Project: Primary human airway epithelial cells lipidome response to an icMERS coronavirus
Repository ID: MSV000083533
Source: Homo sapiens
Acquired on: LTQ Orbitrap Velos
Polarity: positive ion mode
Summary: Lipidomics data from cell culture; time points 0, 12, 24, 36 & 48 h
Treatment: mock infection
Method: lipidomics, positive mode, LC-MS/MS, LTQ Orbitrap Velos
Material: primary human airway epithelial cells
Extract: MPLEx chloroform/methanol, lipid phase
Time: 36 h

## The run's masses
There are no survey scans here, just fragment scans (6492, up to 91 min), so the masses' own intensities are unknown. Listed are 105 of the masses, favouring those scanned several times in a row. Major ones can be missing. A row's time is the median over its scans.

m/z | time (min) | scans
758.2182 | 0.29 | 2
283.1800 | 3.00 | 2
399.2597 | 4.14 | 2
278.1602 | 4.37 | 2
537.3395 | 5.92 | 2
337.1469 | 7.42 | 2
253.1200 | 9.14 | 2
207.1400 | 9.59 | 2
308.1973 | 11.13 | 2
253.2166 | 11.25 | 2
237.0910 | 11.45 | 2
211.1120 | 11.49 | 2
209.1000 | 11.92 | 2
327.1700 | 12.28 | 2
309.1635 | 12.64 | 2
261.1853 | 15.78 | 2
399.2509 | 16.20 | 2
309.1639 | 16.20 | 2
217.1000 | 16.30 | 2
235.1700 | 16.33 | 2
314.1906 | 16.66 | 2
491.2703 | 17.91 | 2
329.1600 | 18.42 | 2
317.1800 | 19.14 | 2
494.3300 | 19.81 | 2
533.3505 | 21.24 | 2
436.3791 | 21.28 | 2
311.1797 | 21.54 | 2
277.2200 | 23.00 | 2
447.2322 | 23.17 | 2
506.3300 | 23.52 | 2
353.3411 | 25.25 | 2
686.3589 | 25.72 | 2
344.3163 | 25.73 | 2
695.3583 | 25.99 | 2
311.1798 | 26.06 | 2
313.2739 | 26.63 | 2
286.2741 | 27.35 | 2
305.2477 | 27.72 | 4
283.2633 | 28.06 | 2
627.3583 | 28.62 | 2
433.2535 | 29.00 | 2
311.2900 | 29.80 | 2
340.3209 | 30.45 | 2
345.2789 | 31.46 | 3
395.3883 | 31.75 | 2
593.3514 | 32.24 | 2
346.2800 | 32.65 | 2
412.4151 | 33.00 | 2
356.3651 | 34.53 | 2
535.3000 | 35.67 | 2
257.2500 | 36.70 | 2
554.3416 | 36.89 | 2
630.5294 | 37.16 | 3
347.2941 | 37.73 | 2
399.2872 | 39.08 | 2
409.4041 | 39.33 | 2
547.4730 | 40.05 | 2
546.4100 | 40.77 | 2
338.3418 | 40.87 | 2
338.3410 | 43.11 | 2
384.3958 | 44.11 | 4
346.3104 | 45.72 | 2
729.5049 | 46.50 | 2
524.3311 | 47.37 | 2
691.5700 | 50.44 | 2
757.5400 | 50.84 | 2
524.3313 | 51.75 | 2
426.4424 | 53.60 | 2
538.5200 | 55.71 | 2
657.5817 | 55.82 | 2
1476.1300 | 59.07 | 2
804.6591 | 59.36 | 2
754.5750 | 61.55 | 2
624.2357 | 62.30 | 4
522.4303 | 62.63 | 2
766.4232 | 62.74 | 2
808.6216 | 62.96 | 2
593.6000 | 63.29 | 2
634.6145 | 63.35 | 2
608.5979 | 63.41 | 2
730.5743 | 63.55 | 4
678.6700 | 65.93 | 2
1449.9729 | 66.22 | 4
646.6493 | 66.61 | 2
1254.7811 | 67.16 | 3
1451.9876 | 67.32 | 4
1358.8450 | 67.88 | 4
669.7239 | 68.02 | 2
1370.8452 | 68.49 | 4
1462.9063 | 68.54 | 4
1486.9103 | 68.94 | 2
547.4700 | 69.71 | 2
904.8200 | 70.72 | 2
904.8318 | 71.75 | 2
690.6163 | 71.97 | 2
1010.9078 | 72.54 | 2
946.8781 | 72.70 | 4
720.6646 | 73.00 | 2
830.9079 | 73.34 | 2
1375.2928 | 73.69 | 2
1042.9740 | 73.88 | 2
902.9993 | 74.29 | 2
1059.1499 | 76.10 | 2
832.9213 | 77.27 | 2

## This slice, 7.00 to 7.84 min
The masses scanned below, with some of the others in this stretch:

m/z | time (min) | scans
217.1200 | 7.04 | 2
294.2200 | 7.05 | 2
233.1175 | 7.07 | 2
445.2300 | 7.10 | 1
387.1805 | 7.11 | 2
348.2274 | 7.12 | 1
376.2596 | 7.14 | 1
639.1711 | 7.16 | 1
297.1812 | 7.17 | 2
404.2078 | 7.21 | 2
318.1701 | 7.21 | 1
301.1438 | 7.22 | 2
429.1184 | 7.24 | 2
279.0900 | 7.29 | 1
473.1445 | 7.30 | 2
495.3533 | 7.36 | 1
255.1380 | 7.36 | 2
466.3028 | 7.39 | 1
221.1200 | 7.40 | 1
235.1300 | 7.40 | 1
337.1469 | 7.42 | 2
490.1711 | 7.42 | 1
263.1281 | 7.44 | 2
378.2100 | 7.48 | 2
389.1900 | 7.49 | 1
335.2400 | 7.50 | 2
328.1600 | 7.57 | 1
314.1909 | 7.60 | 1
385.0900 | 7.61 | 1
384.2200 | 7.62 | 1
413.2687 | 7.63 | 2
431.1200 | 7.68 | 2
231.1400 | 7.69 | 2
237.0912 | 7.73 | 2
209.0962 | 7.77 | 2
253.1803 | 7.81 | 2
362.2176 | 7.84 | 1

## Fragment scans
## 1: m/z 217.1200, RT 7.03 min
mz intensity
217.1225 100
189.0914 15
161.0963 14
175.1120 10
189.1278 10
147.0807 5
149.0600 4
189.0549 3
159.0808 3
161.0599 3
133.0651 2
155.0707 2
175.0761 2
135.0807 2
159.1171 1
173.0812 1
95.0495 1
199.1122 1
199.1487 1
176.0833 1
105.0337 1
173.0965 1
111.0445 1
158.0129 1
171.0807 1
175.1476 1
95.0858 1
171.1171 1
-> Likely formula C14H16O2 ([M+H]+, ion C14H17O2+).
Annotated peaks:
  95.0495: C6H7O+
  95.0858: C7H11+
  105.0337: C7H5O+
  111.0445: C6H7O2+
  133.0651: C9H9O+ (loss of C5H8O)
  135.0807: C9H11O+ (loss of C5H6O)
  147.0807: C10H11O+ (loss of C4H6O)
  149.0600: C9H9O2+ (loss of C5H8)
  159.0808: C11H11O+ (loss of C3H6O)
  159.1171: C12H15+ (loss of C2H2O2)
  161.0599: C10H9O2+ (loss of C4H8)
  161.0963: C11H13O+ (loss of C3H4O)
  171.0807: C12H11O+ (loss of C2H6O)
  171.1171: C13H15+ (loss of CH2O2)
  173.0965: C12H13O+ (loss of C2H4O)
  175.0761: C11H11O2+ (loss of C3H6)
  175.1120: C12H15O+ (loss of C2H2O)
  189.0914: C12H13O2+ (loss of C2H4)
  189.1278: C13H17O+ (loss of CO)
  199.1122: C14H15O+ (loss of H2O)
  217.1225: precursor

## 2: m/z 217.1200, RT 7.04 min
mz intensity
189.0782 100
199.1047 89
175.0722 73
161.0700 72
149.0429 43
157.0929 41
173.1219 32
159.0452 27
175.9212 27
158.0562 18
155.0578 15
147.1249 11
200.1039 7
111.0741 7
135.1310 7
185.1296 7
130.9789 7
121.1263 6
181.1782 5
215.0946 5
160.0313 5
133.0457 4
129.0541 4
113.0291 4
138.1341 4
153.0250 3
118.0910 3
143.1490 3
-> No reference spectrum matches. No confident formula. Neutral losses: C3H6 to 175.0722.

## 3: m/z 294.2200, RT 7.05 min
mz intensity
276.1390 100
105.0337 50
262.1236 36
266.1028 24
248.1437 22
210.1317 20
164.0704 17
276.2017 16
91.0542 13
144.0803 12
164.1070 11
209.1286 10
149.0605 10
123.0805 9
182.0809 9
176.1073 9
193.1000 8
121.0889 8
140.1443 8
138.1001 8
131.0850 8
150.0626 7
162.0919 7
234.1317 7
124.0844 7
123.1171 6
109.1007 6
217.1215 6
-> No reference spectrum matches. No confident formula. By mass alone: 144.0803 C10H10N+, 140.1443 C9H18N+, 131.0850 C10H11+, 123.1171 C9H15+, 109.1007 C8H13+, 91.0542 C7H7+.

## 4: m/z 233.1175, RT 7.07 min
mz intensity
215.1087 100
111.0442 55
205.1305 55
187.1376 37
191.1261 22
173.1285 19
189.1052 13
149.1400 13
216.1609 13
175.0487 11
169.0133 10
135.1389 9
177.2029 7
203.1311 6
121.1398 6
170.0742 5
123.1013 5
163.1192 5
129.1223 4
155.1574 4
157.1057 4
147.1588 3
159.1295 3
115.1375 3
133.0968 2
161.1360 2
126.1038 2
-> The ion is C14H17O3+. This scan alone may not settle the call.

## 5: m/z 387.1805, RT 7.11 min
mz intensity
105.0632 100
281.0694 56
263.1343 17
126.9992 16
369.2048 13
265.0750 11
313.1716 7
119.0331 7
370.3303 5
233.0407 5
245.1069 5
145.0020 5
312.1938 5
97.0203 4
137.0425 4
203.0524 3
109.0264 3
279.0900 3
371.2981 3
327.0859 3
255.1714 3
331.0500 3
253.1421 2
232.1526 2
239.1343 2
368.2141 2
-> Tentative composition C22H27O6+. This scan alone may not settle the call. Some main peaks are unassigned, so the spectrum may be mixed.

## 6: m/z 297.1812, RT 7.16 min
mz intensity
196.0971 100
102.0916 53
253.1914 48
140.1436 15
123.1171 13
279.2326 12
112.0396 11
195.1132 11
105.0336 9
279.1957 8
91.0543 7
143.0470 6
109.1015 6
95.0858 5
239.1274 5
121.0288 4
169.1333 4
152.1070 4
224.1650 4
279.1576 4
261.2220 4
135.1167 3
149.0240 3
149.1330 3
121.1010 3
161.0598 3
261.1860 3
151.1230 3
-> The ion is C15H25N2O4+.
Annotated peaks:
  91.0543: C7H7+
  95.0858: C7H11+
  102.0916: C5H12NO+
  105.0336: C7H5O+
  109.1015: C8H13+
  112.0396: C5H6NO2+
  121.0288: C7H5O2+
  123.1171: C9H15+
  140.1436: C9H18N+
  169.1333: C9H17N2O+
  195.1132: C10H15N2O2+
  196.0971: C10H14NO3+
  239.1274: C13H19O4+ (loss of C2H6N2)
  253.1914: C14H25N2O2+ (loss of CO2)

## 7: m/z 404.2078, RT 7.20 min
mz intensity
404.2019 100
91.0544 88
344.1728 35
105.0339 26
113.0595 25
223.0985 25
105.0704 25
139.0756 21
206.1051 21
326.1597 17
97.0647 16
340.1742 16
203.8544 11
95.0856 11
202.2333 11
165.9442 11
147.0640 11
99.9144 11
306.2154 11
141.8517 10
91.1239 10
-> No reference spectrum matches. No confident formula. By mass alone: 105.0704 C8H9+, 95.0856 C7H11+, 91.0544 C7H7+. Possible markers: 91.0544 (benzyl or tropylium).

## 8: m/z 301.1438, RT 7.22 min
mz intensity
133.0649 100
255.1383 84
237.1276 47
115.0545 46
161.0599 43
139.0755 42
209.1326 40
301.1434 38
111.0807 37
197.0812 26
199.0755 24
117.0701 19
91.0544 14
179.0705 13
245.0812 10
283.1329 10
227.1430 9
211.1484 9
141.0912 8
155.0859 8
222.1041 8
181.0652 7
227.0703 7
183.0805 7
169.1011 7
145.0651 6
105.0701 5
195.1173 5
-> The ion is C18H21O4+.
Annotated peaks:
  91.0544: C7H7+
  105.0701: C8H9+
  111.0807: C7H11O+
  115.0545: C9H7+
  117.0701: C9H9+
  133.0649: C9H9O+
  139.0755: C8H11O2+
  141.0912: C8H13O2+
  145.0651: C10H9O+
  155.0859: C12H11+
  161.0599: C10H9O2+
  169.1011: C13H13+
  179.0705: C10H11O3+
  181.0652: C13H9O+
  183.0805: C13H11O+
  195.1173: C15H15+
  197.0812: C10H13O4+
  199.0755: C13H11O2+
  209.1326: C16H17+ (loss of C2H4O4)
  211.1484: C16H19+ (loss of C2H2O4)
  227.0703: C14H11O3+ (loss of C4H10O)
  227.1430: C16H19O+ (loss of C2H2O3)
  237.1276: C17H17O+ (loss of CH2O2 + H2O)
  245.0812: C14H13O4+ (loss of C4H8)
  255.1383: C17H19O2+ (loss of CH2O2)
  283.1329: C18H19O3+ (loss of H2O)
  301.1434: precursor

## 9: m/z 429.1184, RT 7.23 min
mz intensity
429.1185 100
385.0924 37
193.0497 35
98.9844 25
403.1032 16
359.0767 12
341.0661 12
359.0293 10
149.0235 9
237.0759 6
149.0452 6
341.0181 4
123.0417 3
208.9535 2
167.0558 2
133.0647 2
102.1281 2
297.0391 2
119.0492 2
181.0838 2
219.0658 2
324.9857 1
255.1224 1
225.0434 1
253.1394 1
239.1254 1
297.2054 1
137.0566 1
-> Likely formula C22H20O9 ([M+H]+, ion C22H21O9+). Likely class: Carboxylic acids and derivatives.
Annotated peaks:
  119.0492: C8H7O+
  133.0647: C9H9O+
  149.0235: C8H5O3+
  149.0452: C5H9O5+
  167.0558: C5H11O6+
  193.0497: C10H9O4+
  219.0658: C12H11O4+
  237.0759: C12H13O5+
  297.0391: C16H9O6+
  341.0661: C18H13O7+ (loss of C4H8O2)
  359.0767: C18H15O8+ (loss of C4H6O)
  385.0924: C20H17O8+ (loss of C2H4O)
  403.1032: C20H19O9+ (loss of C2H2)
  429.1185: precursor
Structure candidates for C22H20O9 [M+H]+, most likely first:
  O=C1OCCOCCOC(=O)c2ccc(cc2)C(=O)OCCOC(=O)c2ccc1cc2: 0.40
  O=C1OCCOCCOC(=O)c2cccc(c2)C(=O)OCCOC(=O)c2cccc1c2: 0.21
  O=C1OCCOCCOC(=O)c2ccccc2C(=O)OCCOC(=O)c2ccccc21: 0.05
  something else: 0.34

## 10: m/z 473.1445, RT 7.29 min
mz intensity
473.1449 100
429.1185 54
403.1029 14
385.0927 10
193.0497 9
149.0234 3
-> The ion is C24H25O10+.
Annotated peaks:
  149.0234: C8H5O3+
  193.0497: C10H9O4+
  385.0927: C20H17O8+ (loss of C4H8O2)
  403.1029: C20H19O9+ (loss of C4H6O)
  429.1185: C22H21O9+ (loss of C2H4O)
  473.1449: precursor

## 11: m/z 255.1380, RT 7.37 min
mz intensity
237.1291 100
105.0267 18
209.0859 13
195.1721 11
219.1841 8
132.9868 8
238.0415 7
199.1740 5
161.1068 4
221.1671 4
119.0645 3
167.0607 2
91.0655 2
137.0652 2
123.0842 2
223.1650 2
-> The ion is C17H19O2+. This scan alone may not settle the call.

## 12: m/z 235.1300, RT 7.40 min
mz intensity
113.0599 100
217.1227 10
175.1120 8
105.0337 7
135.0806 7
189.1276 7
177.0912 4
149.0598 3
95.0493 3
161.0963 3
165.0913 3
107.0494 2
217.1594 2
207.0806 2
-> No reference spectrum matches. Ranked ion formulas (unconfirmed): C9H19N2O5+, score 0.09. By mass alone: 113.0599 C6H9O2+.

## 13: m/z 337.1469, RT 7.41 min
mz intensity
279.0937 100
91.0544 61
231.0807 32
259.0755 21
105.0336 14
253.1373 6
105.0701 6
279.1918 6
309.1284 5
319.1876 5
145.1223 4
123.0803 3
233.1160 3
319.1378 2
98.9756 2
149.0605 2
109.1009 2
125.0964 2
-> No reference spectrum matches. No confident formula. By mass alone: 105.0701 C8H9+, 91.0544 C7H7+. Possible markers: 91.0544 (benzyl or tropylium).

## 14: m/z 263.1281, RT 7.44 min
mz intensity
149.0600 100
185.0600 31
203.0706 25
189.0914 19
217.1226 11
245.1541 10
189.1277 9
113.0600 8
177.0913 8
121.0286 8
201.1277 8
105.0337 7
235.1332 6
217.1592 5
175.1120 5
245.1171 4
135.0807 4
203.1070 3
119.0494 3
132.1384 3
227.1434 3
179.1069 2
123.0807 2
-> The ion is C15H19O4+.
Annotated peaks:
  105.0337: C7H5O+
  113.0600: C6H9O2+
  121.0286: C7H5O2+
  149.0600: C9H9O2+
  175.1120: C12H15O+ (loss of C3H4O3)
  177.0913: C11H13O2+ (loss of C4H6O2)
  185.0600: C12H9O2+
  189.0914: C12H13O2+ (loss of C3H6O2)
  189.1277: C13H17O+ (loss of C2H2O3)
  201.1277: C14H17O+ (loss of CH2O3)
  203.0706: C12H11O3+ (loss of C3H8O)
  217.1226: C14H17O2+ (loss of CH2O2)
  235.1332: C14H19O3+ (loss of CO)
  245.1171: C15H17O3+ (loss of H2O)

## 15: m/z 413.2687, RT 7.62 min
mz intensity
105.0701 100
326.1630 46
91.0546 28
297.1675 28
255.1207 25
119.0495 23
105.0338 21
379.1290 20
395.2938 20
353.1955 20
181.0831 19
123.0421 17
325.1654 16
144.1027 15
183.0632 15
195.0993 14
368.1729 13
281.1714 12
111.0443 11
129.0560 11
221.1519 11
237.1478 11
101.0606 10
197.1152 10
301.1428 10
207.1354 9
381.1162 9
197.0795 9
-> Tentative composition C26H37O4+.

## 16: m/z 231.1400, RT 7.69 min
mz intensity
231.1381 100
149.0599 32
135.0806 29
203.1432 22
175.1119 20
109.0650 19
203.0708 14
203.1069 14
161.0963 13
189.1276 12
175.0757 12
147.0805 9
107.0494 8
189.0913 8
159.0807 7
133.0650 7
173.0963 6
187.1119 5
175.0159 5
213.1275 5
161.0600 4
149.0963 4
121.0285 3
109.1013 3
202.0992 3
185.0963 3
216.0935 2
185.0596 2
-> Likely formula C15H18O2 ([M+H]+, ion C15H19O2+).
Annotated peaks:
  107.0494: C7H7O+
  109.0650: C7H9O+
  109.1013: C8H13+
  121.0285: C7H5O2+
  133.0650: C9H9O+ (loss of C6H10O)
  135.0806: C9H11O+ (loss of C6H8O)
  147.0805: C10H11O+ (loss of C5H8O)
  149.0599: C9H9O2+ (loss of C6H10)
  149.0963: C10H13O+ (loss of C5H6O)
  159.0807: C11H11O+ (loss of C4H8O)
  161.0600: C10H9O2+ (loss of C5H10)
  161.0963: C11H13O+ (loss of C4H6O)
  173.0963: C12H13O+ (loss of C3H6O)
  175.0757: C11H11O2+ (loss of C4H8)
  175.1119: C12H15O+ (loss of C3H4O)
  185.0963: C13H13O+ (loss of C2H6O)
  187.1119: C13H15O+ (loss of C2H4O)
  189.0913: C12H13O2+ (loss of C3H6)
  189.1276: C13H17O+ (loss of C2H2O)
  203.1069: C13H15O2+ (loss of C2H4)
  203.1432: C14H19O+ (loss of CO)
  213.1275: C15H17O+ (loss of H2O)
  231.1381: precursor

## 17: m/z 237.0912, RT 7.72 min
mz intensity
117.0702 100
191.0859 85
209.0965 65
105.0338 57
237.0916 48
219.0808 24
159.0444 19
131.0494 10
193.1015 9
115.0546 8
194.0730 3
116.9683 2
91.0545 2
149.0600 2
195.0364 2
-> Tentative composition C16H13O2+.
Annotated peaks:
  105.0338: C7H5O+
  115.0546: C9H7+
  117.0702: C9H9+
  131.0494: C9H7O+
  159.0444: C10H7O2+ (loss of C6H6)
  191.0859: C15H11+ (loss of CH2O2)
  193.1015: C15H13+ (loss of CO2)
  209.0965: C15H13O+ (loss of CO)
  219.0808: C16H11O+ (loss of H2O)
  237.0916: precursor

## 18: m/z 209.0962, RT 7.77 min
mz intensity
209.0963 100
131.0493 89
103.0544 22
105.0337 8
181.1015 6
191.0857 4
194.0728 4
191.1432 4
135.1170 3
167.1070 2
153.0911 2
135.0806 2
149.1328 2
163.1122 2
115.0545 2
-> Likely formula C15H12O ([M+H]+, ion C15H13O+). Likely class: Linear 1,3-diarylpropanoids.
Annotated peaks:
  103.0544: C8H7+
  105.0337: C7H5O+
  131.0493: C9H7O+ (loss of C6H6)
  181.1015: C14H13+ (loss of CO)
  191.0857: C15H11+ (loss of H2O)
  209.0963: precursor
Structure candidates for C15H12O [M+H]+, most likely first:
  Chalcone, O=C(C=Cc1ccccc1)c1ccccc1: 0.48
  something else: 0.52

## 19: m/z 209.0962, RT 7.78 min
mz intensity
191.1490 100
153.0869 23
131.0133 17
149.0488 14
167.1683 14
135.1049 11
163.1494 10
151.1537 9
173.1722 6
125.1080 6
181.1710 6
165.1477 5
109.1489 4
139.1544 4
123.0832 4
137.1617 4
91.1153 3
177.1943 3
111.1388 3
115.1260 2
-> The ion is C15H13O+. This scan alone may not settle the call. Some main peaks are unassigned, so the spectrum may be mixed.

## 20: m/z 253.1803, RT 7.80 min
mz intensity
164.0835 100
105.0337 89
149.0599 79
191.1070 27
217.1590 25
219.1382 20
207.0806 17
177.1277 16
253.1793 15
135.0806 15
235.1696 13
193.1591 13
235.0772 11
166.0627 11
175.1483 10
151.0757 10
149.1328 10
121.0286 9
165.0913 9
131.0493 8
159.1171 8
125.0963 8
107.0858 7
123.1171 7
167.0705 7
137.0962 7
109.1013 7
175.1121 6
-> Likely formula C15H24O3 ([M+H]+, ion C15H25O3+).
Annotated peaks:
  105.0337: C7H5O+
  107.0858: C8H11+
  109.1013: C8H13+
  121.0286: C7H5O2+
  123.1171: C9H15+
  125.0963: C8H13O+
  131.0493: C9H7O+
  135.0806: C9H11O+
  137.0962: C9H13O+
  149.1328: C11H17+
  151.0757: C9H11O2+
  159.1171: C12H15+
  164.0835: C10H12O2+•
  165.0913: C10H13O2+ (loss of C5H12O)
  167.0705: C9H11O3+ (loss of C6H14)
  175.1121: C12H15O+
  175.1483: C13H19+ (loss of C2H6O3)
  177.1277: C12H17O+ (loss of C3H8O2)
  191.1070: C12H15O2+
  193.1591: C13H21O+ (loss of C2H4O2)
  217.1590: C15H21O+ (loss of 2 H2O)
  219.1382: C14H19O2+
  235.1696: C15H23O2+ (loss of H2O)
  253.1793: precursor

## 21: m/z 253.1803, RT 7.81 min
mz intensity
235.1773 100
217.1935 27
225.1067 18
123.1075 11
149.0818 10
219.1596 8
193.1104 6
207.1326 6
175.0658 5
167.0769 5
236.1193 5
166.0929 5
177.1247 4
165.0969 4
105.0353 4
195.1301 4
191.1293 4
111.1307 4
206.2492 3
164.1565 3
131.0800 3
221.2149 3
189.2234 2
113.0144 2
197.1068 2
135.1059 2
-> The ion is C15H25O3+. This scan alone may not settle the call. Some main peaks are unassigned, so the spectrum may be mixed.

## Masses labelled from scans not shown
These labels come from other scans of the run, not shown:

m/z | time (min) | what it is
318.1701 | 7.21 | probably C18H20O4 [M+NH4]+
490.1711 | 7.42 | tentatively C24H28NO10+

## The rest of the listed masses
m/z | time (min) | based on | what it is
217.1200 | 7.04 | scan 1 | probably C14H16O2 [M+H]+
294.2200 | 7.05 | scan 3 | unlabelled
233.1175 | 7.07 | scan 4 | probably C14H17O3+
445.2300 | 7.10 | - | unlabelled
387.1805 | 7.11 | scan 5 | tentatively C22H27O6+ (the spectrum may be mixed)
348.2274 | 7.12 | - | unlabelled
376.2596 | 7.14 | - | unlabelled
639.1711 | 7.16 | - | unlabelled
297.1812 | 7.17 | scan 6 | C15H25N2O4+
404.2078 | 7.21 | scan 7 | unlabelled
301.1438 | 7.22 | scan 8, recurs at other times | C18H21O4+ (perhaps background, or a peak's tail)
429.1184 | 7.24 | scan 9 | probably C22H20O9 [M+H]+
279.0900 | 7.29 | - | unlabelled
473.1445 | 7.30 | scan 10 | C24H25O10+
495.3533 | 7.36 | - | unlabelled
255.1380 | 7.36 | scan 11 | probably C17H19O2+
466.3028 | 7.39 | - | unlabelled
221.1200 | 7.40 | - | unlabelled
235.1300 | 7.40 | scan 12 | unlabelled
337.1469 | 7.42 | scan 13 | unlabelled
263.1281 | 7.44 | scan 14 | C15H19O4+
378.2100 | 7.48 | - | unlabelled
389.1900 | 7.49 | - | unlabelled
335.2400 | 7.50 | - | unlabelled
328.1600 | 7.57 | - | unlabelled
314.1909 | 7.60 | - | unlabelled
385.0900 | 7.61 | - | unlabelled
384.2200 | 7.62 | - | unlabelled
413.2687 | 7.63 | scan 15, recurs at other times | tentatively C26H37O4+ (perhaps background, or a peak's tail)
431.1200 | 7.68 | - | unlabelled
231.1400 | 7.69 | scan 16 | probably C15H18O2 [M+H]+
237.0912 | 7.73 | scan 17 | tentatively C16H13O2+
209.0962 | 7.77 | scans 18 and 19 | probably C15H12O [M+H]+
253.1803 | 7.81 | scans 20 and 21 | probably C15H24O3 [M+H]+
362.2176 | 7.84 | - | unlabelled